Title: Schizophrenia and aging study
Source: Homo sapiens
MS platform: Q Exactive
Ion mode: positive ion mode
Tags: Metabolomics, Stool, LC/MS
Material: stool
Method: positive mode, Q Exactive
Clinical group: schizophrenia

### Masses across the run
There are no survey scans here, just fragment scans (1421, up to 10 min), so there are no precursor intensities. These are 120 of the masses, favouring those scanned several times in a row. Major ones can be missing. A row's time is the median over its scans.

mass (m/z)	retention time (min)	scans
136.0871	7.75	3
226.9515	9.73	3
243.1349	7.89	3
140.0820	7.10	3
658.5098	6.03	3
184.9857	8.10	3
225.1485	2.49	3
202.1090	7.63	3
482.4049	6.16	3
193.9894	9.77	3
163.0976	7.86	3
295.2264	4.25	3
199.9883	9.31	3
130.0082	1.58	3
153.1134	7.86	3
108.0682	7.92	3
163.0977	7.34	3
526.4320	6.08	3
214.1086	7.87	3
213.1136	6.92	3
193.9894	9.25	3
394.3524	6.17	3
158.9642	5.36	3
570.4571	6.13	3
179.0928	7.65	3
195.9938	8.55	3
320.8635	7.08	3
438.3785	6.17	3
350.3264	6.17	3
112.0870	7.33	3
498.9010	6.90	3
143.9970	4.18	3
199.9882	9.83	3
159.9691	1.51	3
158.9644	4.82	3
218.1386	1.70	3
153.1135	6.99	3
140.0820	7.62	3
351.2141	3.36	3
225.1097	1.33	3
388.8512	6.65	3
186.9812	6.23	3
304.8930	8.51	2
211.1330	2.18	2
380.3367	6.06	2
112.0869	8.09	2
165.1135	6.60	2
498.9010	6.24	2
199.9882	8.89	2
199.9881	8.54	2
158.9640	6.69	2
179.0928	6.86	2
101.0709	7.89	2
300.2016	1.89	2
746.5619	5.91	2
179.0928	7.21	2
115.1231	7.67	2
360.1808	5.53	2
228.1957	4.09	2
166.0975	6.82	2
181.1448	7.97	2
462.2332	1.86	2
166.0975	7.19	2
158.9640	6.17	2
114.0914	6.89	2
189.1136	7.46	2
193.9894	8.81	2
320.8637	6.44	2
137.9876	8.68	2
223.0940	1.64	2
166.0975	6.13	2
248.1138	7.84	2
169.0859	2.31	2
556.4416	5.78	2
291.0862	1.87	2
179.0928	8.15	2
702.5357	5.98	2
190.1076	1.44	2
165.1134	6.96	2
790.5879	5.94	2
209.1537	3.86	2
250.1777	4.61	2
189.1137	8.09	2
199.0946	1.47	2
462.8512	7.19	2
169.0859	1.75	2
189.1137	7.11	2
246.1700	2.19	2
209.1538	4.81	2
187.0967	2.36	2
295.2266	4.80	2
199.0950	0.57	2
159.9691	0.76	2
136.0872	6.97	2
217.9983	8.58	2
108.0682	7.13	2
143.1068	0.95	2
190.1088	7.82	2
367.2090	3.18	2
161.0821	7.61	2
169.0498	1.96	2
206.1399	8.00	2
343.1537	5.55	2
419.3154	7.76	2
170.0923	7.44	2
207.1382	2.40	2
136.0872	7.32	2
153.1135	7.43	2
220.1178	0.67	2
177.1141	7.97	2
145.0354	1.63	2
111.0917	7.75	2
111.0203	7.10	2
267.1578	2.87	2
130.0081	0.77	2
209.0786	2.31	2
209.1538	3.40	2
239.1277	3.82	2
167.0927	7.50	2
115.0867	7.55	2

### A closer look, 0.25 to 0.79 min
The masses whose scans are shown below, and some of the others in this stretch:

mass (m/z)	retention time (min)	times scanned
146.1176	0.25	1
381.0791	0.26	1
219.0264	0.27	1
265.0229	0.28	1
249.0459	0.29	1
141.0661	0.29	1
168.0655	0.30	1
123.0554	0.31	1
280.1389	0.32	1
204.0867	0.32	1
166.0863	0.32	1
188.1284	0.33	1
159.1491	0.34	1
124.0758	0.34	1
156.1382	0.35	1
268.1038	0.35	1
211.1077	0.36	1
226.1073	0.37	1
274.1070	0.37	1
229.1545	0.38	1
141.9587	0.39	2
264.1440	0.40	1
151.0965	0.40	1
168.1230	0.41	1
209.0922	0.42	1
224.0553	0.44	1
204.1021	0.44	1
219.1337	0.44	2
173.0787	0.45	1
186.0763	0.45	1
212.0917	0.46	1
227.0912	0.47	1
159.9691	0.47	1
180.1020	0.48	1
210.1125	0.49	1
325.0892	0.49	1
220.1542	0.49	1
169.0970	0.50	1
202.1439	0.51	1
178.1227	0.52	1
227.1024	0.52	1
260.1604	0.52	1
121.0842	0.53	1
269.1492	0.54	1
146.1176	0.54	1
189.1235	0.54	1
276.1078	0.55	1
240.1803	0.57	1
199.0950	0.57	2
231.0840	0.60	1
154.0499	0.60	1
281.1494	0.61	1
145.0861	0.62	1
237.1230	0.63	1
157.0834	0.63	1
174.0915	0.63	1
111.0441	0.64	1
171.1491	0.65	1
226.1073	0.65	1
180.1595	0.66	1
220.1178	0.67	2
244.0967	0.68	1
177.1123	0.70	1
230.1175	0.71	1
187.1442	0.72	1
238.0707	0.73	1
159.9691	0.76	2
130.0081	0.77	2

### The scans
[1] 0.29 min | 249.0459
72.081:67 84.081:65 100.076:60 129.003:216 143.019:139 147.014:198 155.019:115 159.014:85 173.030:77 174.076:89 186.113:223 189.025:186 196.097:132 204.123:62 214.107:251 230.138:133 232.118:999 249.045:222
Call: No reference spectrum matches. No formula scored well. Precursor loses C2H4O2 to 189.025.

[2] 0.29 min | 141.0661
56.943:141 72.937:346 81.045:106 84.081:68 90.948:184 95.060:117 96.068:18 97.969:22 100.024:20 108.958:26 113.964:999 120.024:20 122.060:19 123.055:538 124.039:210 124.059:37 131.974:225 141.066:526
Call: Tentative composition C6H9N2O2+. Some main peaks are unassigned, so the spectrum may be mixed.

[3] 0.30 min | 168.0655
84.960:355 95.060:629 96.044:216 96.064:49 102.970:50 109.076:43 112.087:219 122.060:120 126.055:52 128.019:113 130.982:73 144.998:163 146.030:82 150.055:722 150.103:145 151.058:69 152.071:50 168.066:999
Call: Composition C8H10NO3+; not identified further.

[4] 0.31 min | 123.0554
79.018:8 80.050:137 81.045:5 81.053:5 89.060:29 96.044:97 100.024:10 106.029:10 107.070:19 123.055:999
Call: Tentatively Nicotinamide, NC(=O)c1cccnc1 or a related isomer (C6H6N2O, [M+H]+). Estimated probability 0.68. Likely class: Pyridines and derivatives.
Structure candidates for C6H6N2O [M+H]+, most likely first: Nicotinamide, NC(=O)c1cccnc1 (0.38) | something else (0.62)
Peak formulas, by exact mass: 79.018 C5H3O+ (CH4N2 lost) | 80.050 C5H6N+ (HNCO lost) | 96.044 C5H6NO+ (HCN lost) | 106.029 C6H4NO+ (NH3 lost) | 123.055 C6H7N2O+ (precursor)

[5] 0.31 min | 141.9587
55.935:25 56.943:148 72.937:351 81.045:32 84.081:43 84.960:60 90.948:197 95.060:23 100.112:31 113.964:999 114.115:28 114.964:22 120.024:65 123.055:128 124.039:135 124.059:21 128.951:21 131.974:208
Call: Reads as inorganic or metal-containing ion. Estimated probability 0.80.

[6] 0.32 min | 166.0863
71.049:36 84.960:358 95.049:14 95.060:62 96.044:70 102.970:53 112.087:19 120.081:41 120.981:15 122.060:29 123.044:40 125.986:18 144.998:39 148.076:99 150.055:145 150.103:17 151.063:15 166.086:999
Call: Composition C9H12NO2+; not identified further.

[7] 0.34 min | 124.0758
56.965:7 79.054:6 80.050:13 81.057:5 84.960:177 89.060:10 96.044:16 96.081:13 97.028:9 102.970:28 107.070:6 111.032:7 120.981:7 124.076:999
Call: Composition C7H10NO+; not identified further. A better scan would help confirm this.

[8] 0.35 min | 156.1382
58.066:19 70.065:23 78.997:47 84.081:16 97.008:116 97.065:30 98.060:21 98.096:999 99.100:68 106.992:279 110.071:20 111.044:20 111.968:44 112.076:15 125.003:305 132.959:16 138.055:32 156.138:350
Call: Likely formula C9H17NO ([M+H]+, ion C9H18NO+). Estimated probability 0.81.
Structure candidates for C9H17NO [M+H]+, most likely first: 1-[(2S)-1-methylpiperidin-2-yl]propan-2-one, CC(=O)CC1CCCCN1C (0.25) | something else (0.75)
Peak formulas, by exact mass: 98.096 C6H12N+ (C3H6O lost) | 156.138 C9H18NO+ (precursor)

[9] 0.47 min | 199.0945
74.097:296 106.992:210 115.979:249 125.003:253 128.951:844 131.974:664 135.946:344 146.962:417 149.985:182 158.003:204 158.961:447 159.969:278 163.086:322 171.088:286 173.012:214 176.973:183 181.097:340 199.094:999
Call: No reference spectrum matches. No formula scored well. Low-mass fragments fit 171.088 C6H11N4O2+.

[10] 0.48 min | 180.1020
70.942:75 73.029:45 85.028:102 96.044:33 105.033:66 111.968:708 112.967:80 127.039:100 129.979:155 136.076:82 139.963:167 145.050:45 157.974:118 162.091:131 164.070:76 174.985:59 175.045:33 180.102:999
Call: Composition C10H14NO2+; not identified further. A better scan would help confirm this.

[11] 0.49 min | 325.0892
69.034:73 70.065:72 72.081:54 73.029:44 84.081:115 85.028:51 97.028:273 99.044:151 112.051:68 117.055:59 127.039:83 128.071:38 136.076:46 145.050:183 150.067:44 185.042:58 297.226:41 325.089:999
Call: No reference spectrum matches. Formula candidates: C11H13N6O6+ 0.22. Low-mass fragments fit 145.050 C6H9O4+, 128.071 C6H10NO2+, 127.039 C6H7O3+, 117.055 C5H9O3+, 112.051 C4H6N3O+, 99.044 C5H7O2+, 97.028 C5H5O2+, 85.028 C4H5O2+, 84.081 C5H10N+, 73.029 C3H5O2+, 72.081 C4H10N+, 70.065 C4H8N+, 69.034 C4H5O+. Often a marker: 84.081 (lysine or pipecolate immonium), 70.065 (proline immonium); isomers are possible.

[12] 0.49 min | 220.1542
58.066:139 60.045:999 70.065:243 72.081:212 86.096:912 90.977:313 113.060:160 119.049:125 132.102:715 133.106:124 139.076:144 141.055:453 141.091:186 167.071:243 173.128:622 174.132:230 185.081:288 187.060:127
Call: Likely formula C10H21NO4 ([M+H]+, ion C10H22NO4+). Estimated probability 0.89.
Peak formulas, by exact mass: 58.066 C3H8N+ | 60.045 C2H6NO+ | 70.065 C4H8N+ | 72.081 C4H10N+ | 86.096 C5H12N+ | 113.060 C6H9O2+ | 119.049 C8H7O+ | 132.102 C6H14NO2+ (C4H8O2 lost) | 139.076 C8H11O2+ | 141.091 C8H13O2+

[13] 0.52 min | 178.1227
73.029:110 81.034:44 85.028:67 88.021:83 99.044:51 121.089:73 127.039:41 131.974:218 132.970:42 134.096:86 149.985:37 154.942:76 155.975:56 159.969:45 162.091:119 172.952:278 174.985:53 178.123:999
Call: Composition C11H16NO+; not identified further. A better scan would help confirm this.

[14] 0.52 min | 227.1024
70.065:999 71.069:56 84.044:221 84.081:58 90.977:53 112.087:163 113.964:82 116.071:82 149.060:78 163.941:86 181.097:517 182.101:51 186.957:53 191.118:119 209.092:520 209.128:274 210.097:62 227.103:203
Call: [M+H]+ of C10H14N2O4; probably Cyclo(Pro-Glu), O=C(O)CCC1NC(=O)C2CCCN2C1=O or a near isomer. Estimated probability 0.72.
Peak formulas, by exact mass: 70.065 C4H8N+ | 84.044 C4H6NO+ | 84.081 C5H10N+ | 116.071 C5H10NO2+ | 149.060 C9H9O2+ (CH6N2O2 lost) | 181.097 C9H13N2O2+ (CH2O2 lost) | 209.092 C10H13N2O3+ (H2O lost) | 227.103 C10H15N2O4+ (precursor)

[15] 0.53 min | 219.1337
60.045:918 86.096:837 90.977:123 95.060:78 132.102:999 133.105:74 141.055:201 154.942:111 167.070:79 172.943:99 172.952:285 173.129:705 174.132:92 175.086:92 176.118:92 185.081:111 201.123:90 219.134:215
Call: Likely formula C9H18N2O4 ([M+H]+, ion C9H19N2O4+). Estimated probability 0.94. Likely class: Carboxylic acids and derivatives.
Structure candidates for C9H18N2O4 [M+H]+, most likely first: Ser-Ile, CCC(C)C(NC(=O)C(N)CO)C(=O)O (0.06) | Serylleucine, CC(C)CC(NC(=O)C(N)CO)C(=O)O (0.05) | something else (0.89)
Peak formulas, by exact mass: 60.045 C2H6NO+ | 86.096 C5H12N+ | 95.060 C5H7N2+ | 132.102 C6H14NO2+ (C3H5NO2 lost) | 141.055 C7H9O3+ | 173.129 C8H17N2O2+ (CH2O2 lost) | 201.123 C9H17N2O3+ (H2O lost) | 219.134 C9H19N2O4+ (precursor)

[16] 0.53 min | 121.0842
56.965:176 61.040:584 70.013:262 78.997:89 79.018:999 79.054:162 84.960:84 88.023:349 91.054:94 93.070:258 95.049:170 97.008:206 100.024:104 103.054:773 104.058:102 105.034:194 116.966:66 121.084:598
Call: Tentative composition C8H10N+. The selected precursor is its M+1 isotope peak.

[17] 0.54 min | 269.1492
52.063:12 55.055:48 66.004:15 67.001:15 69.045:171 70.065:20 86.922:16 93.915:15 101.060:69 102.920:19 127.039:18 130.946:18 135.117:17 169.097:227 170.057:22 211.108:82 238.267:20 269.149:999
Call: Tentative composition C13H21N2O4+. This ion alone may not settle the call. Estimated probability 0.78.
Peak formulas, by exact mass: 55.055 C4H7+ | 69.045 C3H5N2+ | 70.065 C4H8N+ | 101.060 C5H9O2+ | 127.039 C6H7O3+ | 135.117 C10H15+ | 169.097 C8H13N2O2+ | 211.108 C10H15N2O3+ (C3H6O lost) | 269.149 C13H21N2O4+ (precursor)

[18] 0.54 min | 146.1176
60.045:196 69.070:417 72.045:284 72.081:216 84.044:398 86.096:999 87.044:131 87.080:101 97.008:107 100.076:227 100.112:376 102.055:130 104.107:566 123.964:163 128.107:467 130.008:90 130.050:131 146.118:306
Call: Composition C7H16NO2+; not identified further. Estimated probability 1.00.
Peak formulas, by exact mass: 60.045 C2H6NO+ (C5H10O lost) | 69.070 C5H9+ (C2H7NO2 lost) | 72.045 C3H6NO+ (C4H10O lost) | 72.081 C4H10N+ (C3H6O2 lost) | 84.044 C4H6NO+ | 86.096 C5H12N+ (C2H4O2 lost) | 87.044 C4H7O2+ (C3H9N lost) | 87.080 C5H11O+ (C2H5NO lost) | 100.076 C5H10NO+ (C2H6O lost) | 100.112 C6H14N+ (CH2O2 lost) | 102.055 C4H8NO2+ (C3H8 lost) | 104.107 C5H14NO+ (C2H2O lost) | 128.107 C7H14NO+ (H2O lost) | 146.118 C7H16NO2+ (precursor)

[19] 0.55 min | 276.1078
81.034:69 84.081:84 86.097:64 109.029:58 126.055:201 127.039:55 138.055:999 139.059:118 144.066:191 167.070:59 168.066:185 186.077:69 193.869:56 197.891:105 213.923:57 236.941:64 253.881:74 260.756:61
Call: [M+H-H2O]+ of C11H19NO8, probably N-Acetylmuramic Acid, CC(=O)NC1C(O)OC(CO)C(O)C1OC(C)C(=O)O. Estimated probability 0.71.
Structure candidates, most likely first: N-Acetylmuramic Acid, CC(=O)NC1C(O)OC(CO)C(O)C1OC(C)C(=O)O as [M+H-H2O]+ (0.71) | CC(O)=NC1C2OCC(O2)C(O)C1OC(C)C(=O)O as [M+H]+ (0.13) | something else (0.16)
Peak formulas, by exact mass: 81.034 C5H5O+ | 84.081 C5H10N+ | 86.097 C5H12N+ | 109.029 C6H5O2+ | 126.055 C6H8NO2+ | 127.039 C6H7O3+ | 138.055 C7H8NO2+ | 144.066 C6H10NO3+ | 167.070 C9H11O3+ | 168.066 C8H10NO3+ | 186.077 C8H12NO4+ (C3H6O3 lost)

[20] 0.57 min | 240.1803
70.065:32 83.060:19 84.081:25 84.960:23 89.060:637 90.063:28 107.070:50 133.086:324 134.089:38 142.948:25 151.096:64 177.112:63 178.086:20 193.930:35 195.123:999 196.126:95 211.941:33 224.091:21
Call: [M+NH4]+ of C10H22O5, probably 3,6,9,12-Tetraoxatetradecan-1-ol, CCOCCOCCOCCOCCO. Estimated probability 0.72.
Structure candidates for C10H22O5 [M+NH4]+, most likely first: 3,6,9,12-Tetraoxatetradecan-1-ol, CCOCCOCCOCCOCCO (0.72) | something else (0.28)
Peak formulas, by exact mass: 89.060 C4H9O2+ | 107.070 C4H11O3+ (*OCCOCCO) | 151.096 C6H15O4+ (*OCCOCCOCCO) | 177.112 C8H17O4+ | 195.123 C8H19O5+ (C2H7N lost)

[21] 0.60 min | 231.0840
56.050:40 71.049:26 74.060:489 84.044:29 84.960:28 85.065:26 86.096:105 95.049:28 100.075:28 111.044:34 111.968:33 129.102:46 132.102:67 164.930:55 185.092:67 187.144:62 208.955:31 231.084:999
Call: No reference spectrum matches. No formula scored well. Low-mass fragments fit 95.049 C6H7O+, 85.065 C5H9O+, 84.044 C4H6NO+, 74.060 C3H8NO+, 71.049 C4H7O+, 56.050 C3H6N+.

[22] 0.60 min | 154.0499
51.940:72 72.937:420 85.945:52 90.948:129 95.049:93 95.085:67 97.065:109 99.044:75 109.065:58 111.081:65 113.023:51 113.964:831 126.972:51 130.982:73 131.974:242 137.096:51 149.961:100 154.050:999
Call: Tentative composition C7H8NO3+. A better scan would help confirm this. Some main peaks are unassigned, so the spectrum may be mixed.

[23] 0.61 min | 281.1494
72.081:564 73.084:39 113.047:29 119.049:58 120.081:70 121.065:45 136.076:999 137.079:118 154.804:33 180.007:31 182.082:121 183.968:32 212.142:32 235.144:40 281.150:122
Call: Tentatively Val-Tyr, CC(C)C(N)C(=O)NC(Cc1ccc(O)cc1)C(=O)O or a related isomer (C14H20N2O4, [M+H]+). Estimated probability 0.69. Likely class: Carboxylic acids and derivatives.
Structure candidates for C14H20N2O4 [M+H]+, most likely first: Val-Tyr, CC(C)C(N)C(=O)NC(Cc1ccc(O)cc1)C(=O)O (0.22) | Tyrosyl-Valine, CC(C)C(NC(=O)C(N)Cc1ccc(O)cc1)C(=O)O (0.05) | something else (0.73)
Peak formulas, by exact mass: 72.081 C4H10N+ | 119.049 C8H7O+ | 120.081 C8H10N+ | 121.065 C8H9O+ | 136.076 C8H10NO+ | 182.082 C9H12NO3+ (C5H9NO lost) | 235.144 C13H19N2O2+ (CH2O2 lost) | 281.150 C14H21N2O4+ (precursor)

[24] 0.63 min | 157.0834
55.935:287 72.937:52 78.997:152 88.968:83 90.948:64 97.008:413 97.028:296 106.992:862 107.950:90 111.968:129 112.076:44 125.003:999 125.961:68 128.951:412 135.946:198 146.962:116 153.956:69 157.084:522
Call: Tentative composition C6H14NaO3+. This ion alone may not settle the call. Some main peaks are unassigned, so the spectrum may be mixed.

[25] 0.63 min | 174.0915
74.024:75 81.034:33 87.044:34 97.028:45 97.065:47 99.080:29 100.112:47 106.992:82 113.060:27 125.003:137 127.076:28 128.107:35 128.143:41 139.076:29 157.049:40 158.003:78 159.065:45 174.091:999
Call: Composition C11H12NO+; not identified further. A better scan would help confirm this.

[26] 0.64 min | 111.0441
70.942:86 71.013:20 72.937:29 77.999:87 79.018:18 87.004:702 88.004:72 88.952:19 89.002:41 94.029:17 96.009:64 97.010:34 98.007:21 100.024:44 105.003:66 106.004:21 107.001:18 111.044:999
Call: Likely formula C6H6O2 ([M+H]+, ion C6H7O2+).

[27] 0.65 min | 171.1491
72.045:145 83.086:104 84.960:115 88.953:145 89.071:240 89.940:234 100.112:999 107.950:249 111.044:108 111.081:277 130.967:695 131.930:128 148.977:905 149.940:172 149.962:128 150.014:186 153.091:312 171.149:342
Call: Tentative composition C9H19N2O+. Some main peaks are unassigned, so the spectrum may be mixed.

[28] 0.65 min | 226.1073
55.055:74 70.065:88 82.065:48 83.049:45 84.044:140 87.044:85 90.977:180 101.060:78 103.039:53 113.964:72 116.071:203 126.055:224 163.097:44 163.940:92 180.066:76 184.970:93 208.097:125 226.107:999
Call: Composition C11H16NO4+; not identified further. Estimated probability 1.00.
Peak formulas, by exact mass: 55.055 C4H7+ | 70.065 C4H8N+ | 82.065 C5H8N+ | 83.049 C5H7O+ | 84.044 C4H6NO+ | 87.044 C4H7O2+ | 101.060 C5H9O2+ | 103.039 C4H7O3+ | 116.071 C5H10NO2+ | 126.055 C6H8NO2+ | 180.066 C9H10NO3+ (C2H6O lost) | 208.097 C11H14NO3+ (H2O lost) | 226.107 C11H16NO4+ (precursor)

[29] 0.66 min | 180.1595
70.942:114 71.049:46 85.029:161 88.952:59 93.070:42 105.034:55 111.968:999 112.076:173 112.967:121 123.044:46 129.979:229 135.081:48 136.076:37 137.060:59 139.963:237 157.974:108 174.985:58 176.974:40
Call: Reads as inorganic or metal-containing ion. A better scan would help confirm this. Estimated probability 0.78.

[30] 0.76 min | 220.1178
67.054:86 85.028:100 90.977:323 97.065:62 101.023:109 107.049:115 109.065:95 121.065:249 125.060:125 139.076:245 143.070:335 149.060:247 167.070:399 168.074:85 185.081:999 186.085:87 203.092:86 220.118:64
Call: Likely formula C9H14O5 ([M+NH4]+, ion C9H18NO5+). Estimated probability 0.98.
Structure candidates for C9H14O5 [M+NH4]+, most likely first: 3-hydroxy-4-(6-oxooxan-2-yl)butanoic acid, O=C(O)CC(O)CC1CCCC(=O)O1 (0.04) | 4-oxononanedioic acid, O=C(O)CCCCC(=O)CCC(=O)O (0.04) | O=C(O)CCC1CCC(CC(=O)O)O1 (in silico) (0.03) | something else (0.89)
Peak formulas, by exact mass: 67.054 C5H7+ | 85.028 C4H5O2+ | 97.065 C6H9O+ | 101.023 C4H5O3+ | 107.049 C7H7O+ | 109.065 C7H9O+ | 121.065 C8H9O+ | 125.060 C7H9O2+ | 139.076 C8H11O2+ | 143.070 C7H11O3+ (C2H7NO2 lost) | 149.060 C9H9O2+ | 167.070 C9H11O3+ (2 H2O + NH3 lost) | 185.081 C9H13O4+ (H2O + NH3 lost) | 203.092 C9H15O5+ (NH3 lost) | 220.118 C9H18NO5+ (precursor)

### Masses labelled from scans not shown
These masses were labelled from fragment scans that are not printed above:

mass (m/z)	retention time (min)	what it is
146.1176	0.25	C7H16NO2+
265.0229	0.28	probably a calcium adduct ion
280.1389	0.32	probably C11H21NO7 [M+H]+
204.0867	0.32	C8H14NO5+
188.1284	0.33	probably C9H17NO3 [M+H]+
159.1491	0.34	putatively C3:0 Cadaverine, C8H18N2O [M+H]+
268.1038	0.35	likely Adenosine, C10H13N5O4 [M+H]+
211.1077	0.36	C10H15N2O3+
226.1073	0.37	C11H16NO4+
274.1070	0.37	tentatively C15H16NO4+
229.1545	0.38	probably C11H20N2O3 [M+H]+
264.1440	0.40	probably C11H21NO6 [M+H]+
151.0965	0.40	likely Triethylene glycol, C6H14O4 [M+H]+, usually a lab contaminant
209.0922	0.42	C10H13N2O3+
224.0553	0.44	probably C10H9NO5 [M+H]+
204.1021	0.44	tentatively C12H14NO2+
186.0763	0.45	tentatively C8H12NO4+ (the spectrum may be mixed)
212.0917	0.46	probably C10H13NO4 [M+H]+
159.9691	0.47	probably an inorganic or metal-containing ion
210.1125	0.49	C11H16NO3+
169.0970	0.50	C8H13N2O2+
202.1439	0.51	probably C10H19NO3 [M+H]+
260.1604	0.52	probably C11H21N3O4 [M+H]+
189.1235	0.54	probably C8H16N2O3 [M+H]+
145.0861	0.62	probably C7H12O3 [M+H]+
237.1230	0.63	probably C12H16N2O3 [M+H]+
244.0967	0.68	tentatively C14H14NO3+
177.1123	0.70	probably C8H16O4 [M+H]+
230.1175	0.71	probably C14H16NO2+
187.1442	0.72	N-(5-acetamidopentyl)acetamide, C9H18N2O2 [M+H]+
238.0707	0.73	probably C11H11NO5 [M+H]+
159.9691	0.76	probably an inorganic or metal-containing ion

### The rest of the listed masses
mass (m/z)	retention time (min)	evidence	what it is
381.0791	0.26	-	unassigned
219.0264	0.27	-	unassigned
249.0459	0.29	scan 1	unassigned
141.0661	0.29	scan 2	tentatively C6H9N2O2+ (the spectrum may be mixed)
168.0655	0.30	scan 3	probably C8H10NO3+
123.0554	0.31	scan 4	tentatively Nicotinamide or an isomer, C6H6N2O [M+H]+
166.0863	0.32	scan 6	probably C9H12NO2+
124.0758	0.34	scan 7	probably C7H10NO+
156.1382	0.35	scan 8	probably C9H17NO [M+H]+
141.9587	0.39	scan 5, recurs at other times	probably an inorganic or metal-containing ion (perhaps background, or a peak's tail)
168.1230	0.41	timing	probably [M+NH4]+ of the molecule that gives 151.0965 (likely Triethylene glycol), usually a lab contaminant
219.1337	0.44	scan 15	probably C9H18N2O4 [M+H]+
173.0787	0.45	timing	probably [M+Na]+ of the molecule that gives 151.0965 (likely Triethylene glycol), usually a lab contaminant
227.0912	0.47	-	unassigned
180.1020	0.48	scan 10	probably C10H14NO2+
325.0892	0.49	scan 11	unassigned
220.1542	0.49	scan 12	probably C10H21NO4 [M+H]+
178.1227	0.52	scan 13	probably C11H16NO+
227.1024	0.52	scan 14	likely Cyclo(Pro-Glu) or an isomer, C10H14N2O4 [M+H]+
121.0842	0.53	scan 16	perhaps an isotope peak of C8H10N+
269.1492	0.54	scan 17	tentatively C13H21N2O4+
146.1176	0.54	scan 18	C7H16NO2+
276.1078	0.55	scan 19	likely N-Acetylmuramic Acid, C11H19NO8 [M+H-H2O]+
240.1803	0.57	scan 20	likely 3,6,9,12-Tetraoxatetradecan-1-ol, C10H22O5 [M+NH4]+, usually a lab contaminant
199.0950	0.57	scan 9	unassigned
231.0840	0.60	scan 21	unassigned
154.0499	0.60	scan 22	tentatively C7H8NO3+ (the spectrum may be mixed)
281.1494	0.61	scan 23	tentatively Val-Tyr or an isomer, C14H20N2O4 [M+H]+
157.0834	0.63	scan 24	tentatively C6H14NaO3+ (the spectrum may be mixed)
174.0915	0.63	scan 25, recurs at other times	probably C11H12NO+ (perhaps background, or a peak's tail)
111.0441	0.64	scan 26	probably C6H6O2 [M+H]+
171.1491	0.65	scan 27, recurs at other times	tentatively C9H19N2O+ (the spectrum may be mixed) (perhaps background, or a peak's tail)
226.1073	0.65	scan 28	C11H16NO4+
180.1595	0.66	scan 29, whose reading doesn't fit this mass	unassigned
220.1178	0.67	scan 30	probably C9H14O5 [M+NH4]+
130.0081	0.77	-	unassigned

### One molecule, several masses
- At 0.40 min, 3 masses probably come from one molecule, likely Triethylene glycol (C6H14O4), usually a lab contaminant: 151.0965 [M+H]+, 173.0787 [M+Na]+ and 168.1230 [M+NH4]+.